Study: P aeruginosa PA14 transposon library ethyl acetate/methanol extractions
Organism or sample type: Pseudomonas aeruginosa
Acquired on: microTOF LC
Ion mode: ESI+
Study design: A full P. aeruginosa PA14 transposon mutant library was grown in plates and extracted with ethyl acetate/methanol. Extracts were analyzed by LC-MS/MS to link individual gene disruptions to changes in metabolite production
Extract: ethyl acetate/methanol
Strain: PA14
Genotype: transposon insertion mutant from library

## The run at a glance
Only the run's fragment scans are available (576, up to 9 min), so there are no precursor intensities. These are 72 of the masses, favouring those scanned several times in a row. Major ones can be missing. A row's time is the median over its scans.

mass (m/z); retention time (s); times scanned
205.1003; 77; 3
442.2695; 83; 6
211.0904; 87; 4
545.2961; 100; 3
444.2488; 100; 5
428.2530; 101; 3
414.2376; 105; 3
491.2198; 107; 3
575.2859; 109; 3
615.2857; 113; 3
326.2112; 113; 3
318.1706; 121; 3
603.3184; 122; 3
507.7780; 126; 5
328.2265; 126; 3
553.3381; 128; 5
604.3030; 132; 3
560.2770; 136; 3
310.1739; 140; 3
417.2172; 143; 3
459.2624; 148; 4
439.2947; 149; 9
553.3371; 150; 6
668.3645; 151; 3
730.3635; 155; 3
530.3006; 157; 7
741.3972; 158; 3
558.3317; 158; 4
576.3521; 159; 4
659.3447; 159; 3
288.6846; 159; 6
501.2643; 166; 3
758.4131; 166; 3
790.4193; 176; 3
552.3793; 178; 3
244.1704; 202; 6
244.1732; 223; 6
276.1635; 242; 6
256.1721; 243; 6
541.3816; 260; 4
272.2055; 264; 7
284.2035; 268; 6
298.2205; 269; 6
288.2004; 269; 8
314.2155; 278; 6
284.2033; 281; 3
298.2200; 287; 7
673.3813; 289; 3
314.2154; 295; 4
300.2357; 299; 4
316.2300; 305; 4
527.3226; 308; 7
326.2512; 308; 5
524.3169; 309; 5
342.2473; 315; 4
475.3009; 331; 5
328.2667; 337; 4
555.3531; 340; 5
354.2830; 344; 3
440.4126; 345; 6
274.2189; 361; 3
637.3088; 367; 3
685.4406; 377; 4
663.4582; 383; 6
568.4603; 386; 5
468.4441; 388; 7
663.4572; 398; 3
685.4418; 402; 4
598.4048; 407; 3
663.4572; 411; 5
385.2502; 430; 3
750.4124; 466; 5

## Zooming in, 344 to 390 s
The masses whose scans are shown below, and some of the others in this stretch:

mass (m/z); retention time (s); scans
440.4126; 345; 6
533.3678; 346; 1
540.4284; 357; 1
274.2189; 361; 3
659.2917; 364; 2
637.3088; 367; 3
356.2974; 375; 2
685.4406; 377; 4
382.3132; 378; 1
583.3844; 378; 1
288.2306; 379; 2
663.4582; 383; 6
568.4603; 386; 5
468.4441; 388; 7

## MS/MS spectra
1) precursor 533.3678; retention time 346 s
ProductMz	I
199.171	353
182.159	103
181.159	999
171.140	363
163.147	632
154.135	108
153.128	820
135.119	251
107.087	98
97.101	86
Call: Tentatively CCCCCCCCCC(CC(=O)OC(CCCCCCC)CC(=O)O)OC1OC(C)C(O)C(O)C1O or a related isomer (C28H52O9, [M+H]+). Confidence 0.52.
Possible structures for C28H52O9 [M+H]+ (probability):
- CCCCCCCCCC(CC(=O)OC(CCCCCCC)CC(=O)O)OC1OC(C)C(O)C(O)C1O (26%)
- CCCCCCCCCC(CC(=O)O)OC(=O)CC(CCCCCCC)OC1OC(C)C(O)C(O)C1O (18%)
- not listed (56%)
Peak assignments:
- m/z 97.101 C7H13+
- m/z 107.087 C8H11+
- m/z 135.119 C10H15+
- m/z 153.128 C10H17O+
- m/z 163.147 C12H19+
- m/z 171.140 C10H19O2+
- m/z 181.159 C12H21O+
- m/z 199.171 C12H23O2+

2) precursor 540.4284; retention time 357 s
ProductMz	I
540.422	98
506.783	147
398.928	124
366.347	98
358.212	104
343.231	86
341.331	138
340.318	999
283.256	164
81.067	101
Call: Ion C31H58NO6+, likely [M+H]+ of C31H57NO6; structure open. This scan alone may not settle the call. Confidence 0.71.
Possible structures for C31H57NO6 [M+H]+ (probability):
- CCCCCCCCCCCCCCCC(=O)OCCN1C(C)(C)CC(OC(=O)CCC(=O)O)CC1(C)C (in silico) (18%)
- not listed (82%)
Peak assignments:
- m/z 340.318 C21H42NO2+
- m/z 540.422 C31H58NO6+ precursor

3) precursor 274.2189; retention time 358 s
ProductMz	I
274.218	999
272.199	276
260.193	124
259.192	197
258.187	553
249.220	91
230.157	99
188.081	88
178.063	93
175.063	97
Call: Best ion formula, uncertain: C18H28NO+. This scan alone may not settle the call.

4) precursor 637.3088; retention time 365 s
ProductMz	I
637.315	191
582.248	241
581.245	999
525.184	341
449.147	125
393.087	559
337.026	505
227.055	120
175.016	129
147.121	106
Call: Best ion formula, uncertain: C23H46N6NaO13+. This scan alone may not settle the call. Confidence 0.69.
Peak assignments:
- m/z 581.245 C19H38N6NaO13+ loss of C4H8

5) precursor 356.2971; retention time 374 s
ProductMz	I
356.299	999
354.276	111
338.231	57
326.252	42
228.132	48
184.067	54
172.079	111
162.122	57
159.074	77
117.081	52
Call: Best ion formula, uncertain: C24H38NO+. This scan alone may not settle the call.

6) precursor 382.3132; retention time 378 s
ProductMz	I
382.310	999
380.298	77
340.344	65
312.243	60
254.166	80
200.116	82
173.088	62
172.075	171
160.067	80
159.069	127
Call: Composition C26H40NO+; not identified further. This scan alone may not settle the call.

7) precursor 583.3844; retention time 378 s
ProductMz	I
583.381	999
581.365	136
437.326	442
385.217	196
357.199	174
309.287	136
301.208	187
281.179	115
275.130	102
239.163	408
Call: Ion C30H56NaO9+, likely [M+Na]+ of C30H56O9; structure open. This scan alone may not settle the call. Confidence 0.91.
Possible structures for C30H56O9 [M+Na]+ (probability):
- CCCCCCCCCC(CC(=O)O)OC(=O)CC(CCCCCCCCC)OC1OC(C)C(O)C(O)C1O (45%)
- not listed (55%)
Peak assignments:
- m/z 275.130 C16H19O4+
- m/z 385.217 C18H34NaO7+
- m/z 583.381 C30H56NaO9+ precursor

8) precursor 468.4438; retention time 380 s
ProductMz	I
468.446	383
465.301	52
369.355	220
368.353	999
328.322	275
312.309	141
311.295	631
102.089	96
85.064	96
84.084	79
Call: Tentatively CCCCCCCCCCCCCCCCCC(=O)OCCN1C(C)(C)CC(O)CC1(C)C or a related isomer (C29H57NO3, [M+H]+). Confidence 0.67.
Peak assignments:
- m/z 85.064 C5H9O+
- m/z 311.295 C20H39O2+
- m/z 328.322 C20H42NO2+
- m/z 368.353 C23H46NO2+
- m/z 468.446 C29H58NO3+ precursor

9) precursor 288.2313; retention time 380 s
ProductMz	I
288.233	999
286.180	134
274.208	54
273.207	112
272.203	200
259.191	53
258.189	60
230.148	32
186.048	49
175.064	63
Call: Best ion formula, uncertain: C19H30NO+.

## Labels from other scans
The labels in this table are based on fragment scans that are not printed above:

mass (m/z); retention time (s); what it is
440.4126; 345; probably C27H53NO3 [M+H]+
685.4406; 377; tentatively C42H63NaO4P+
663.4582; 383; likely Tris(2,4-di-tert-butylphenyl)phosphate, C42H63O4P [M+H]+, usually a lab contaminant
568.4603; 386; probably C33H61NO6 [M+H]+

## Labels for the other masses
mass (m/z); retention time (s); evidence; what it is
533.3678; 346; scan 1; tentatively CCCCCCCCCC(CC(=O)OC(CCCCCCC)CC(=O)O)OC1OC(C)C(O)C(O)C1O or an isomer, C28H52O9 [M+H]+
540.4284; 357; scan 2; probably C31H57NO6 [M+H]+
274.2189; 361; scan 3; tentatively C18H28NO+
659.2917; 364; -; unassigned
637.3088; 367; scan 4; tentatively C23H46N6NaO13+
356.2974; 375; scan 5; tentatively C24H38NO+
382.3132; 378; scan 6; probably C26H40NO+
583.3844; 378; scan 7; probably C30H56O9 [M+Na]+
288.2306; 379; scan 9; tentatively C19H30NO+
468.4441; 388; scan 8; tentatively CCCCCCCCCCCCCCCCCC(=O)OCCN1C(C)(C)CC(O)CC1(C)C or an isomer, C29H57NO3 [M+H]+, usually a lab contaminant